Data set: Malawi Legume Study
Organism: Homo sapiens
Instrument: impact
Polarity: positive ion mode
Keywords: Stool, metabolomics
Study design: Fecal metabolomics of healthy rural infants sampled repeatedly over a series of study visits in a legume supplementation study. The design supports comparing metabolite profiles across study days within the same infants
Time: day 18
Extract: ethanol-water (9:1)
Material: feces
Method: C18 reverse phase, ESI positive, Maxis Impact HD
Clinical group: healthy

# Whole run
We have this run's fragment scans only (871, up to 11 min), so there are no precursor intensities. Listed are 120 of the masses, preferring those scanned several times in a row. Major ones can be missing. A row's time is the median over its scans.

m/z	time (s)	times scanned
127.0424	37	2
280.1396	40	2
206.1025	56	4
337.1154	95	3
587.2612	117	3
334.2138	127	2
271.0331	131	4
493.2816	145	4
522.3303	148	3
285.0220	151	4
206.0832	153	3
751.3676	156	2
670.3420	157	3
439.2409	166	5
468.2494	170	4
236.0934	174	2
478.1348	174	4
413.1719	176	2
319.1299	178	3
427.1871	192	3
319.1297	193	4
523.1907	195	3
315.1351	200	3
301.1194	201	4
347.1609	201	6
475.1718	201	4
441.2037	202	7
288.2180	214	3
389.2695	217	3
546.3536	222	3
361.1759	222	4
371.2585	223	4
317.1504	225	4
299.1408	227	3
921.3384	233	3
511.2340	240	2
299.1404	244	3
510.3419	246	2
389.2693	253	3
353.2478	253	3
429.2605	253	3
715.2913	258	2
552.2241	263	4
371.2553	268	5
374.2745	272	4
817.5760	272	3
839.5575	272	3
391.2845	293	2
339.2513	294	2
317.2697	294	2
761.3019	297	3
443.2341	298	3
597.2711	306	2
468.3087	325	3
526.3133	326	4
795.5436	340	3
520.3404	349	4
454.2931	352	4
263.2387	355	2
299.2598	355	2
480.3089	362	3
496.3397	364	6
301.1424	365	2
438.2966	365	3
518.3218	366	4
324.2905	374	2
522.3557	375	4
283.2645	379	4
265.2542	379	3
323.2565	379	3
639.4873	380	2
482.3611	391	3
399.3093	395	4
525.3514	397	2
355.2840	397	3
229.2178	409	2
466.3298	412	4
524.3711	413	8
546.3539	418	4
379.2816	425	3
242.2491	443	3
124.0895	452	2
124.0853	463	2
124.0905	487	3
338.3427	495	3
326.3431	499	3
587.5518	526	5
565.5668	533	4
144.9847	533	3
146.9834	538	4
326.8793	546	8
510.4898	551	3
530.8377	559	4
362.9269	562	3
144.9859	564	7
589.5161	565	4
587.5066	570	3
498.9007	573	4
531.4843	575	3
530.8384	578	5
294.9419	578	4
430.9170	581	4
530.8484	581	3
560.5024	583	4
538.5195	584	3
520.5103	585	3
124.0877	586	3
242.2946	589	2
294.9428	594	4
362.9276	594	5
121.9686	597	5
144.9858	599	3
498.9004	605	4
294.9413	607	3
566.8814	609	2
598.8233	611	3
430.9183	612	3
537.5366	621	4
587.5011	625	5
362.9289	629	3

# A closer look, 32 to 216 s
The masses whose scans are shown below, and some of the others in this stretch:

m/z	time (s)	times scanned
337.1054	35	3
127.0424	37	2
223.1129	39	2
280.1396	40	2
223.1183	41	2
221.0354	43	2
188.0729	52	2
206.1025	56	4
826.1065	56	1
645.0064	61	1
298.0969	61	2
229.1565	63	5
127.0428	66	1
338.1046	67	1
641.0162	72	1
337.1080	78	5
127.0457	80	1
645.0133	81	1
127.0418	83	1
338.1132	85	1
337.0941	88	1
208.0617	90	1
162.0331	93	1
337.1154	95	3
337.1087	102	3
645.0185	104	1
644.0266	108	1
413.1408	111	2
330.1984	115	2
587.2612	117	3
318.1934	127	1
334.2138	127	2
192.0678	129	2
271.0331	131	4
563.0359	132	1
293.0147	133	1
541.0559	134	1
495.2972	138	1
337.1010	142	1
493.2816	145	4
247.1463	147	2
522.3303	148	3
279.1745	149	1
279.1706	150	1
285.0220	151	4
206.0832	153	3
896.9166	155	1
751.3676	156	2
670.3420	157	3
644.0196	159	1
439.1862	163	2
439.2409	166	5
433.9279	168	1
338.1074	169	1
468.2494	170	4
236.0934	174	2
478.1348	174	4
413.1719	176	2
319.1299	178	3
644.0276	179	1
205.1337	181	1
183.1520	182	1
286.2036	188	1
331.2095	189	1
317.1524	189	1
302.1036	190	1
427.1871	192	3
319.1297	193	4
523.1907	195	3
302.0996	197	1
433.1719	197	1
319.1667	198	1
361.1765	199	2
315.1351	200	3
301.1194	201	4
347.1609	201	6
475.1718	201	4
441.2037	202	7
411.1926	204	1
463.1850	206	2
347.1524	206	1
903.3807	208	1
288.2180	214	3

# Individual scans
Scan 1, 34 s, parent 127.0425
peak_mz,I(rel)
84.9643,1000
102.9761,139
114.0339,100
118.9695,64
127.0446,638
Likely inorganic or metal-containing ion. This scan alone may not settle the call.

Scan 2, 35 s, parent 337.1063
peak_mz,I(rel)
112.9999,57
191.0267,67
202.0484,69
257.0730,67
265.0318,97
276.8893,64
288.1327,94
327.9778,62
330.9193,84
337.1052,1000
Best ion formula, uncertain: C18H18NaO5+. Another ion of the same compound would help confirm this.

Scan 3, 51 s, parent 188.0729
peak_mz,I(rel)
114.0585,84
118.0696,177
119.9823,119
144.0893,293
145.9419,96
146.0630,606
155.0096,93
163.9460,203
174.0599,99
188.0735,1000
Best ion formula, uncertain: C8H14NO2S+. This scan alone may not settle the call.

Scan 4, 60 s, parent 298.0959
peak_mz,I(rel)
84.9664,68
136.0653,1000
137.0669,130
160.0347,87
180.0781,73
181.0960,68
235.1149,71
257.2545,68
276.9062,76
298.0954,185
[M+H]+ of C11H15N5O3S; a weak lead is 5'-methylthioadenosine, CSCC1OC(n2cnc3c(N)ncnc32)C(O)C1O or something close to it. Class: 5'-deoxyribonucleosides.
Structure candidates for C11H15N5O3S [M+H]+, most likely first: 5'-methylthioadenosine, CSCC1OC(n2cnc3c(N)ncnc32)C(O)C1O (0.36); CSC1C(O)C(CO)OC1n1cnc2c(N)ncnc21 (0.05); CC1(n2cnc3c(N)ncnc32)OC(CO)C(O)C1S (0.04); something else (0.55)

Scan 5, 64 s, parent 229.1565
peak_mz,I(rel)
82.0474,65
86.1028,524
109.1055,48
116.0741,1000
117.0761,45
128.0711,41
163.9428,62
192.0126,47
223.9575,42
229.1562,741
The ion is C11H21N2O3+. This scan alone may not settle the call. Some main peaks are unassigned, so the spectrum may be mixed.

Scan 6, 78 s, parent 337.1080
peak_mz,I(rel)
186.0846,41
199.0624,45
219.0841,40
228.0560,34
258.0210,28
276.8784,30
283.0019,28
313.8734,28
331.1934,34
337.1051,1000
Best ion formula, uncertain: C18H18NaO5+. Another ion of the same compound would help confirm this.

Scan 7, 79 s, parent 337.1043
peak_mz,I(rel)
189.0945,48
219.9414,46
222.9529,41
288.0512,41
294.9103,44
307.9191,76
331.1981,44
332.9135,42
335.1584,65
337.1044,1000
The ion is C18H18NaO5+. Another ion of the same compound would help confirm this.

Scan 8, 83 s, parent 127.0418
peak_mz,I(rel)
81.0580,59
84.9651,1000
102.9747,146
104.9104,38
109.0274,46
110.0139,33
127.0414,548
Likely inorganic or metal-containing ion.

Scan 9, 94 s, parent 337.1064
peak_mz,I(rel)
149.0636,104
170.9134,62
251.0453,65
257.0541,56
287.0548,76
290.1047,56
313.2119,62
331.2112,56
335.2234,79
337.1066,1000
Best ion formula, uncertain: C18H18NaO5+. Another ion of the same compound would help confirm this.

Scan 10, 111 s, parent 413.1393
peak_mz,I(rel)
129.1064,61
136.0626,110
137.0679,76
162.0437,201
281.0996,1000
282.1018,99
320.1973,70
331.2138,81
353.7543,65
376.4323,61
[M+H]+ of C15H20N6O8; best candidate, uncertain: N6-Threonylcarbamoyladenosine, CC(O)C(NC(=O)Nc1ncnc2c1ncn2C1OC(CO)C(O)C1O)C(=O)O.
Assigned peaks: 281.0996: C10H13N6O4+ loss of C5H8O4; 136.0626: C5H6N5+
Structure candidates for C15H20N6O8 [M+H]+, most likely first: N6-Threonylcarbamoyladenosine, CC(O)C(NC(=O)Nc1ncnc2c1ncn2C1OC(CO)C(O)C1O)C(=O)O (0.51); CC(O)C(NC(=O)Nc1ncnc2c1ncn2C1(CO)OCC(O)C1O)C(=O)O (0.06); CC(O)C(NC(=O)Nc1ncnc2c1ncn2C1(O)COC(CO)C1O)C(=O)O (0.04); something else (0.39)

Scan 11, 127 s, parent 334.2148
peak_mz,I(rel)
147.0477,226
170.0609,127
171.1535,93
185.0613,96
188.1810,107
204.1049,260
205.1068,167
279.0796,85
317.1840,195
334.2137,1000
Best ion formula, uncertain: C18H28N3O3+. This scan alone may not settle the call.

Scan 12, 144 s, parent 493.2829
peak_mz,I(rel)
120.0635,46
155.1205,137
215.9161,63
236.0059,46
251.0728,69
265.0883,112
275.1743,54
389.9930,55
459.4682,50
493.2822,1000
Best ion formula, uncertain: C28H37N4O4+. This scan alone may not settle the call.

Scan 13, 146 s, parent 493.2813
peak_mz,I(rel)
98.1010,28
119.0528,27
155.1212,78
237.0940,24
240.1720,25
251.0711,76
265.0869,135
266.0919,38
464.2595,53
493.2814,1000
[M+H]+ of C28H36N4O4; a weak lead is O=C1C2c3cc(ccc3OC2c2ccc(O)cc2)C2CC(O)=NCCCN1CCCCNCCCN2 or something close to it. This scan alone may not settle the call.
Assigned peaks: 493.2814: precursor; 265.0869: C17H13O3+; 251.0711: C16H11O3+
Structure candidates for C28H36N4O4 [M+H]+, most likely first: O=C1C2c3cc(ccc3OC2c2ccc(O)cc2)C2CC(O)=NCCCN1CCCCNCCCN2 (0.34); O=C1CC2NCCCNCCCCN(CCCN1)C(=O)C1c3c(cccc32)OC1c1ccc(O)cc1 (0.10); O=C1CC2NCCCNCCCCN(CCCN1)C(=O)C=Cc1ccc(O)c(c1)Oc1ccc2cc1 (0.05); something else (0.51)

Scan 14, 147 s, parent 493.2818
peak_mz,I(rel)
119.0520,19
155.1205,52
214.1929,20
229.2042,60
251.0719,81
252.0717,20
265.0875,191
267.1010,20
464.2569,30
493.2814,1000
Ion C28H37N4O4+, likely [M+H]+ of C28H36N4O4; structure open.
Assigned peaks: 493.2814: precursor; 464.2569: C27H34N3O4+ loss of CH3N; 267.1010: C17H15O3+; 265.0875: C17H13O3+; 251.0719: C16H11O3+
Structure candidates for C28H36N4O4 [M+H]+, most likely first: O=C1C2c3cc(ccc3OC2c2ccc(O)cc2)C2CC(O)=NCCCN1CCCCNCCCN2 (0.27); O=C1CC2NCCCNCCCCN(CCCN1)C(=O)C=Cc1ccc(O)c(c1)Oc1ccc2cc1 (0.15); O=C1CC2NCCCNCCCCN(CCCN1)C(=O)C1c3c(cccc32)OC1c1ccc(O)cc1 (0.14); something else (0.44)

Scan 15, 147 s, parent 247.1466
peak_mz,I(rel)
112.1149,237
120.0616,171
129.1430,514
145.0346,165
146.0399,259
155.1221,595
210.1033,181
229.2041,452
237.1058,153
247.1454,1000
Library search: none. No confident formula.

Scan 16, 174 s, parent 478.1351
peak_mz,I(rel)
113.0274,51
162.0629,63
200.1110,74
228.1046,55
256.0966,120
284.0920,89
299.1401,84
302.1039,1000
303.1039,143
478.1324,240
Best ion formula, uncertain: C22H24NO11+.
Assigned peaks: 478.1324: precursor; 303.1039: C20H15O3+; 302.1039: C16H16NO5+ loss of C6H8O6; 284.0920: C16H14NO4+ loss of C6H10O7; 256.0966: C15H14NO3+

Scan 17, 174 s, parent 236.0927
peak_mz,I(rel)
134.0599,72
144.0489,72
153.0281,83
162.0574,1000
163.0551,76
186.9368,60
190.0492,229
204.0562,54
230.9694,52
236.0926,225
The ion is C12H14NO4+. This scan alone may not settle the call. Some main peaks are unassigned, so the spectrum may be mixed.

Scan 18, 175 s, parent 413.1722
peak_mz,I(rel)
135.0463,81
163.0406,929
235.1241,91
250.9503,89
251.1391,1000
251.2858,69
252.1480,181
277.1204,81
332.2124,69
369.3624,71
Best ion formula, uncertain: C22H25N2O6+.
Assigned peaks: 251.1391: C13H19N2O3+ loss of C9H6O3; 235.1241: C16H15N2+ loss of C6H10O6
Structure candidates for C22H24N2O6 [M+H]+, most likely first: Dicaffeoylputrescine, O=C(C=Cc1ccc(O)c(O)c1)NCCCCNC(=O)C=Cc1ccc(O)c(O)c1 (0.32); O=C(C=Cc1ccc(O)cc1O)NCCCCNC(=O)C=Cc1ccc(O)cc1O (0.03); something else (0.65)

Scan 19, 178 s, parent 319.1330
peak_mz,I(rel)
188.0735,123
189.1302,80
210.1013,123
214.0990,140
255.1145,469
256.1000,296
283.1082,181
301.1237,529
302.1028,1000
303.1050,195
Best ion formula, uncertain: C13H23N2O5S+.
Assigned peaks: 301.1237: C13H21N2O4S+ loss of H2O; 256.1000: C12H18NO3S+ loss of CH5NO2; 189.1302: C10H21OS+ loss of C3H2N2O4; 188.0735: C8H14NO2S+ loss of C5H9NO3

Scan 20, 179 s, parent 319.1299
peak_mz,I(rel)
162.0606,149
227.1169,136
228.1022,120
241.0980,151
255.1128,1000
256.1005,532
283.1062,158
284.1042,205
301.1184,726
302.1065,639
Ion C16H19N2O5+, likely [M+H]+ of C16H18N2O5; structure open.
Assigned peaks: 301.1184: C16H17N2O4+ loss of H2O; 283.1062: C16H15N2O3+ loss of 2 H2O; 255.1128: C15H15N2O2+ loss of CH2O2 + H2O; 241.0980: C14H13N2O2+ loss of C2H6O3; 228.1022: C14H14NO2+ loss of C2H5NO3; 227.1169: C14H15N2O+ loss of C2H4O4

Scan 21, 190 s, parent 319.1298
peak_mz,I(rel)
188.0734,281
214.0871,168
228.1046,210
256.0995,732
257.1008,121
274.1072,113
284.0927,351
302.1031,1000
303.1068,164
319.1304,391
Best ion formula, uncertain: C16H19N2O5+. This scan alone may not settle the call.
Assigned peaks: 319.1304: precursor; 302.1031: C16H16NO5+ loss of NH3; 284.0927: C16H14NO4+ loss of H2O + NH3; 274.1072: C15H16NO4+ loss of CH3NO; 214.0871: C13H12NO2+ loss of C3H7NO3

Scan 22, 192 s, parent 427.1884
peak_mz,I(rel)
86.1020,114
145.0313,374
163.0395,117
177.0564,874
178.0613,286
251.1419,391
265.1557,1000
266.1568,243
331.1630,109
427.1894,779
Ion C23H27N2O6+, likely [M+H]+ of C23H26N2O6; structure open.
Assigned peaks: 427.1894: precursor; 331.1630: C18H23N2O4+ loss of C5H4O2; 265.1557: C14H21N2O3+ loss of C9H6O3; 251.1419: C18H19O+ loss of C5H8N2O5; 163.0395: C9H7O3+
Structure candidates for C23H26N2O6 [M+H]+, most likely first: COc1cc(C=CC(=O)NCCCNC(=O)C=Cc2ccc(O)c(OC)c2)ccc1O (0.08); COc1ccc(C=CC(=O)NCCCNC(=O)C=Cc2ccc(OC)c(O)c2)cc1O (0.05); COc1ccc(C=CC(=O)NCCCCNC(=O)C=Cc2ccc(O)c(O)c2)cc1O (in silico) (0.04); COc1cc(C=CC(=O)NCCCCNC(=O)C=Cc2ccc(O)c(O)c2)ccc1O (in silico) (0.04); COc1cc(C=CC(=O)NCCCCNC(=O)C=Cc2ccc(O)cc2O)ccc1O (in silico) (0.03); something else (0.76)

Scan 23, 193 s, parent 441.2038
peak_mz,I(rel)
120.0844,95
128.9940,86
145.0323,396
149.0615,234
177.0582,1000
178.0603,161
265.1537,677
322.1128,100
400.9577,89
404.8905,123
Likely Diferuloyl putrescine, COc1cc(C=CC(=O)NCCCCNC(=O)C=Cc2ccc(O)c(OC)c2)ccc1O or a close isomer (C24H28N2O6, [M+H]+).
Assigned peaks: 265.1537: C14H21N2O3+ loss of C10H8O3; 128.9940: C3HN2O4+
Structure candidates for C24H28N2O6 [M+H]+, most likely first: Diferuloyl putrescine, COc1cc(C=CC(=O)NCCCCNC(=O)C=Cc2ccc(O)c(OC)c2)ccc1O (0.44); COc1ccc(C=CC(=O)NCCCCNC(=O)C=Cc2ccc(OC)c(O)c2)cc1O (0.12); COc1cc(C=CC(=O)N(CCCCN)C(=O)C=Cc2ccc(O)c(OC)c2)ccc1O (0.03); COc1cc(C=CC(=O)NCCCCNC(=O)C=Cc2cccc(O)c2OC)ccc1O (0.03); something else (0.38)

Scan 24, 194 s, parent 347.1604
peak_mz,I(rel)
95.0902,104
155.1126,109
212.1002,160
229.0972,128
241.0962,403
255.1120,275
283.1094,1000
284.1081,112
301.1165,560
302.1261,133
Best ion formula, uncertain: C18H23N2O5+.
Assigned peaks: 301.1165: C16H17N2O4+ loss of C2H6O; 283.1094: C16H15N2O3+; 255.1120: C15H15N2O2+ loss of C3H8O3; 241.0962: C14H13N2O2+ loss of C4H10O3; 229.0972: C13H13N2O2+ loss of C5H10O3
Structure candidates for C18H22N2O5 [M+H]+, most likely first: CCOC(=O)C1C(c2ccc(OC)cc2)c2c([nH][nH]c2=O)CC1(C)O (0.07); CCOC(=O)C1C(c2cccc(OC)c2)c2c([nH][nH]c2=O)CC1(C)O (0.04); CCOC(=O)c1c(C(=O)O)nn(-c2ccc(OC)cc2)c1CC(C)C (0.03); something else (0.86)

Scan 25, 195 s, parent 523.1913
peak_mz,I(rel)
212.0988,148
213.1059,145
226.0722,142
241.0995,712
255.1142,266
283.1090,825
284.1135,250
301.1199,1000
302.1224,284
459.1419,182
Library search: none. No confident formula.

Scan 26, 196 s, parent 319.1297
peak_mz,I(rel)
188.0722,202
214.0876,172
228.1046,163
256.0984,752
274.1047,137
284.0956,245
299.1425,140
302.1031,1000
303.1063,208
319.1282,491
Best ion formula, uncertain: C16H19N2O5+. This scan alone may not settle the call.
Assigned peaks: 319.1282: precursor; 302.1031: C16H16NO5+ loss of NH3; 256.0984: C15H14NO3+ loss of CH5NO2; 214.0876: C13H12NO2+ loss of C3H7NO3; 188.0722: C11H10NO2+ loss of C5H9NO3

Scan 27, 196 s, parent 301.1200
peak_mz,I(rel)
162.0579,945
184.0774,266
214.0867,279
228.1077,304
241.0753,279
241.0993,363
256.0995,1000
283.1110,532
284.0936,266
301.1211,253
The ion is C16H17N2O4+. This scan alone may not settle the call. Some main peaks are unassigned, so the spectrum may be mixed.

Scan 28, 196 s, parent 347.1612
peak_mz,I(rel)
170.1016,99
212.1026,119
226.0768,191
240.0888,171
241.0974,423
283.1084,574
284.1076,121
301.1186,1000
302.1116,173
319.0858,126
Best ion formula, uncertain: C18H23N2O5+.
Assigned peaks: 301.1186: C16H17N2O4+ loss of C2H6O; 283.1084: C16H15N2O3+; 241.0974: C14H13N2O2+ loss of C4H10O3

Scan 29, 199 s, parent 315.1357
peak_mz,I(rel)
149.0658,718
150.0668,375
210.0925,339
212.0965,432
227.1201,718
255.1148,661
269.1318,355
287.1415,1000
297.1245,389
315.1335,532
Best ion formula, uncertain: C17H19N2O4+.

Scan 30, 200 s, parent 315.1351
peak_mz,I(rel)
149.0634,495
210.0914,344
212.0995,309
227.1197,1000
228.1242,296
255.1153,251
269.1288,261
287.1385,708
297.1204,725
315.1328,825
Ion C17H19N2O4+, likely [M+H]+ of C17H18N2O4; structure open.

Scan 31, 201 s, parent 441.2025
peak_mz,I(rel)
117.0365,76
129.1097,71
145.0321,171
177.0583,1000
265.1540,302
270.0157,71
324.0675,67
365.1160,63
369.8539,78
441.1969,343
Likely Diferuloyl putrescine, COc1cc(C=CC(=O)NCCCCNC(=O)C=Cc2ccc(O)c(OC)c2)ccc1O or a close isomer (C24H28N2O6, [M+H]+).
Assigned peaks: 265.1540: C14H21N2O3+ loss of C10H8O3
Structure candidates for C24H28N2O6 [M+H]+, most likely first: Diferuloyl putrescine, COc1cc(C=CC(=O)NCCCCNC(=O)C=Cc2ccc(O)c(OC)c2)ccc1O (0.45); something else (0.55)

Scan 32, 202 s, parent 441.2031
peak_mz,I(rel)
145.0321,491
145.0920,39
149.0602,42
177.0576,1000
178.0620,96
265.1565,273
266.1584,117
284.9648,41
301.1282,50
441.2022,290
[M+H]+ of C24H28N2O6, probably Diferuloyl putrescine, COc1cc(C=CC(=O)NCCCCNC(=O)C=Cc2ccc(O)c(OC)c2)ccc1O.
Assigned peaks: 441.2022: precursor; 265.1565: C14H21N2O3+ from *NCCCCNC(=O)C=Cc1ccc(O)c(OC)c1; 149.0602: C9H9O2+ from *C=Cc1ccc(O)c(OC)c1
Structure candidates for C24H28N2O6 [M+H]+, most likely first: Diferuloyl putrescine, COc1cc(C=CC(=O)NCCCCNC(=O)C=Cc2ccc(O)c(OC)c2)ccc1O (0.79); something else (0.21)

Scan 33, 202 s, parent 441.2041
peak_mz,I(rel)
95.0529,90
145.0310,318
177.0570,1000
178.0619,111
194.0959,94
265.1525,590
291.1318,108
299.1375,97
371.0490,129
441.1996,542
Likely Diferuloyl putrescine, COc1cc(C=CC(=O)NCCCCNC(=O)C=Cc2ccc(O)c(OC)c2)ccc1O or a close isomer (C24H28N2O6, [M+H]+).

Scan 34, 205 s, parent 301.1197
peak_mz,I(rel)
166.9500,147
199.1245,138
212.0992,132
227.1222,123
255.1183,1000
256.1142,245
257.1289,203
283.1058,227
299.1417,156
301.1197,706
The ion is C16H17N2O4+. This scan alone may not settle the call.

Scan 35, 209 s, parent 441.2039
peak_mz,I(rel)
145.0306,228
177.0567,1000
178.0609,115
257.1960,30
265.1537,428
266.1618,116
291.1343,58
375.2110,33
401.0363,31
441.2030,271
[M+H]+ of C24H28N2O6; a weak lead is Diferuloyl putrescine, COc1cc(C=CC(=O)NCCCCNC(=O)C=Cc2ccc(O)c(OC)c2)ccc1O or something close to it. This scan alone may not settle the call.
Assigned peaks: 441.2030: precursor; 291.1343: C15H19N2O4+ loss of C9H10O2; 265.1537: C14H21N2O3+ loss of C10H8O3
Structure candidates for C24H28N2O6 [M+H]+, most likely first: Diferuloyl putrescine, COc1cc(C=CC(=O)NCCCCNC(=O)C=Cc2ccc(O)c(OC)c2)ccc1O (0.40); COc1ccc(C=CC(=O)NCCCCNC(=O)C=Cc2ccc(OC)c(O)c2)cc1O (0.12); COc1cc(C=CC(=O)NCCCCNC(=O)C=Cc2cccc(O)c2OC)ccc1O (0.03); COc1cc(C=CC(=O)N(CCCCN)C(=O)C=Cc2ccc(O)c(OC)c2)ccc1O (0.03); something else (0.42)

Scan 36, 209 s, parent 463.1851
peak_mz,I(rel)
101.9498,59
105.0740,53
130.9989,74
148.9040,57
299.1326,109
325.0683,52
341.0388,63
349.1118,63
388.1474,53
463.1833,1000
This mass peaks at the same time as that of scan 23, and the two masses fit one molecule, C24H28N2O6, as [M+H]+ there and [M+Na]+ here. So this ion is probably C24H28N2NaO6+.

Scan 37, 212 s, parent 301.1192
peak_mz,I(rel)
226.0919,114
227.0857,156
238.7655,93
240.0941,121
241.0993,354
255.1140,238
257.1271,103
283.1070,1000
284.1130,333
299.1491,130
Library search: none. No confident formula. Mass differences fit H2O to 283.1070, CH2O2 to 255.1140, C2H4O2 to 241.0993.

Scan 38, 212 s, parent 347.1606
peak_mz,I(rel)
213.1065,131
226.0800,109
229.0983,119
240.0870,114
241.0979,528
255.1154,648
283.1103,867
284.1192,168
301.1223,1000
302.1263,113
Best ion formula, uncertain: C18H23N2O5+. This scan alone may not settle the call. Some main peaks are unassigned, so the spectrum may be mixed.

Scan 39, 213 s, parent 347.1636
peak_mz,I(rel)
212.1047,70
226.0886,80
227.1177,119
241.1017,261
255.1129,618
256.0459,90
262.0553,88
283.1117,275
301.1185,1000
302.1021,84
Best ion formula, uncertain: C18H23N2O5+. This scan alone may not settle the call.
Assigned peaks: 302.1021: C16H16NO5+ loss of C2H7N; 301.1185: C16H17N2O4+ loss of C2H6O; 255.1129: C15H15N2O2+ loss of C3H8O3; 227.1177: C14H15N2O+ loss of C4H8O4

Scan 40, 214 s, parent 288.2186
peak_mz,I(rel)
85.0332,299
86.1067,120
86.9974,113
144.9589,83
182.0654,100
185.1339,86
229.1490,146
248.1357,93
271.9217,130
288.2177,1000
The ion is C15H30NO4+. This scan alone may not settle the call.

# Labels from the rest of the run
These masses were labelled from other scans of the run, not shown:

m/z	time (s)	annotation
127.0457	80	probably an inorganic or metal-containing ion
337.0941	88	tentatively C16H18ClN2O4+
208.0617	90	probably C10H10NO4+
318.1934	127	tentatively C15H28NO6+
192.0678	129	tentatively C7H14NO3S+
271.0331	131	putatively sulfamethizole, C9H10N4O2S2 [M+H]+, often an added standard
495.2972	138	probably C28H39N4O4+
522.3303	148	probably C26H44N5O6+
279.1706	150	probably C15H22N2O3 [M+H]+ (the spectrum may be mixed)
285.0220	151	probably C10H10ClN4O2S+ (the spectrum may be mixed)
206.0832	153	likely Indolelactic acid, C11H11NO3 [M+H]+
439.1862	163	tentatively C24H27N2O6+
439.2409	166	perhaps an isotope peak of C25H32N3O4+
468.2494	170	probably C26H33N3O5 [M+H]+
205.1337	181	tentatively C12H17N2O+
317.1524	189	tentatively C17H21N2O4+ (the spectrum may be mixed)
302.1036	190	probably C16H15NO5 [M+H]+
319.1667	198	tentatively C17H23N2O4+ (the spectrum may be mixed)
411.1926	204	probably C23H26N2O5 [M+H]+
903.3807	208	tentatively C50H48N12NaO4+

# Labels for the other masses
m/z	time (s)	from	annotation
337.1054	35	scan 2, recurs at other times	tentatively C18H18NaO5+ (perhaps background, or a peak's tail)
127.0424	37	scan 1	probably an inorganic or metal-containing ion
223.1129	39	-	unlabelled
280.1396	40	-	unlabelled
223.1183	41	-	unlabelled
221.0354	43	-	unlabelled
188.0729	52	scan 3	tentatively C8H14NO2S+
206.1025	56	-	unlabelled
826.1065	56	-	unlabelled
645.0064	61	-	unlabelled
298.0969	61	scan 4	tentatively 5'-methylthioadenosine or an isomer, C11H15N5O3S [M+H]+
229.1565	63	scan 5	probably C11H21N2O3+ (the spectrum may be mixed)
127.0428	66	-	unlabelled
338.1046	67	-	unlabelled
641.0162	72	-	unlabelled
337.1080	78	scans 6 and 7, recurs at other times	tentatively C18H18NaO5+ (perhaps background, or a peak's tail)
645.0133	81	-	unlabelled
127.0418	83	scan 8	probably an inorganic or metal-containing ion
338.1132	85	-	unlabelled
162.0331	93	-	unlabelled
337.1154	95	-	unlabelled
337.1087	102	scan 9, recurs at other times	tentatively C18H18NaO5+ (perhaps background, or a peak's tail)
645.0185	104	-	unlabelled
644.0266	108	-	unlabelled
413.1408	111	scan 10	tentatively N6-Threonylcarbamoyladenosine, C15H20N6O8 [M+H]+
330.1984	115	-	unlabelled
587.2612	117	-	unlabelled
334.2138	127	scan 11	tentatively C18H28N3O3+
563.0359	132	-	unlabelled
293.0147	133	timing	probably [M+Na]+ of the molecule that gives 271.0331 (putatively sulfamethizole), often an added standard
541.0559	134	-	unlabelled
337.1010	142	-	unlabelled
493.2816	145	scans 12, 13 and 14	tentatively O=C1C2c3cc(ccc3OC2c2ccc(O)cc2)C2CC(O)=NCCCN1CCCCNCCCN2 or an isomer, C28H36N4O4 [M+H]+
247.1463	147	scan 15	unlabelled
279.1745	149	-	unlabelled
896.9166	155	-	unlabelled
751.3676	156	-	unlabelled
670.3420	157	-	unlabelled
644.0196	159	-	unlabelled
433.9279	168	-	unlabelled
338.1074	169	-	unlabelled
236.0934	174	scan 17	probably C12H14NO4+ (the spectrum may be mixed)
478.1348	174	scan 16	tentatively C22H24NO11+
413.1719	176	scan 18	tentatively C22H25N2O6+
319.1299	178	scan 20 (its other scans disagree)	probably C16H18N2O5 [M+H]+
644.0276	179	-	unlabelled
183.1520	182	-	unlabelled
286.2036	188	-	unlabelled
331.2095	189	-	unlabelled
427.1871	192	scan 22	probably C23H26N2O6 [M+H]+
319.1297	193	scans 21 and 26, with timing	probably [M+NH4]+ of the molecule that gives 302.1036 (C16H15NO5)
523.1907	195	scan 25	unlabelled
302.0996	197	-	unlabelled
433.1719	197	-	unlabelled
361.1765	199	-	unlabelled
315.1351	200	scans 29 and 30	probably C17H18N2O4 [M+H]+
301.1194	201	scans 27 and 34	probably C16H17N2O4+ (the spectrum may be mixed)
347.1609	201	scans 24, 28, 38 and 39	tentatively C18H23N2O5+
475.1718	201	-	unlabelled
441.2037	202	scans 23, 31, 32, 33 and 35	likely Diferuloyl putrescine or an isomer, C24H28N2O6 [M+H]+
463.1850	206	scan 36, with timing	probably [M+Na]+ of the molecule that gives 441.2037 (likely Diferuloyl putrescine or an isomer)
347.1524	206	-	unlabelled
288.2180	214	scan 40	probably C15H30NO4+

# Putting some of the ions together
- At 131 s, 2 masses probably come from one molecule, putatively sulfamethizole (C9H10N4O2S2), often an added standard: 271.0331 [M+H]+ and 293.0147 [M+Na]+.
- At 190 s, 2 masses probably come from one molecule, C16H15NO5: 302.1036 [M+H]+ and 319.1297 [M+NH4]+.
- At 202 s, 2 masses probably come from one molecule, likely Diferuloyl putrescine or an isomer (C24H28N2O6): 441.2037 [M+H]+ and 463.1850 [M+Na]+.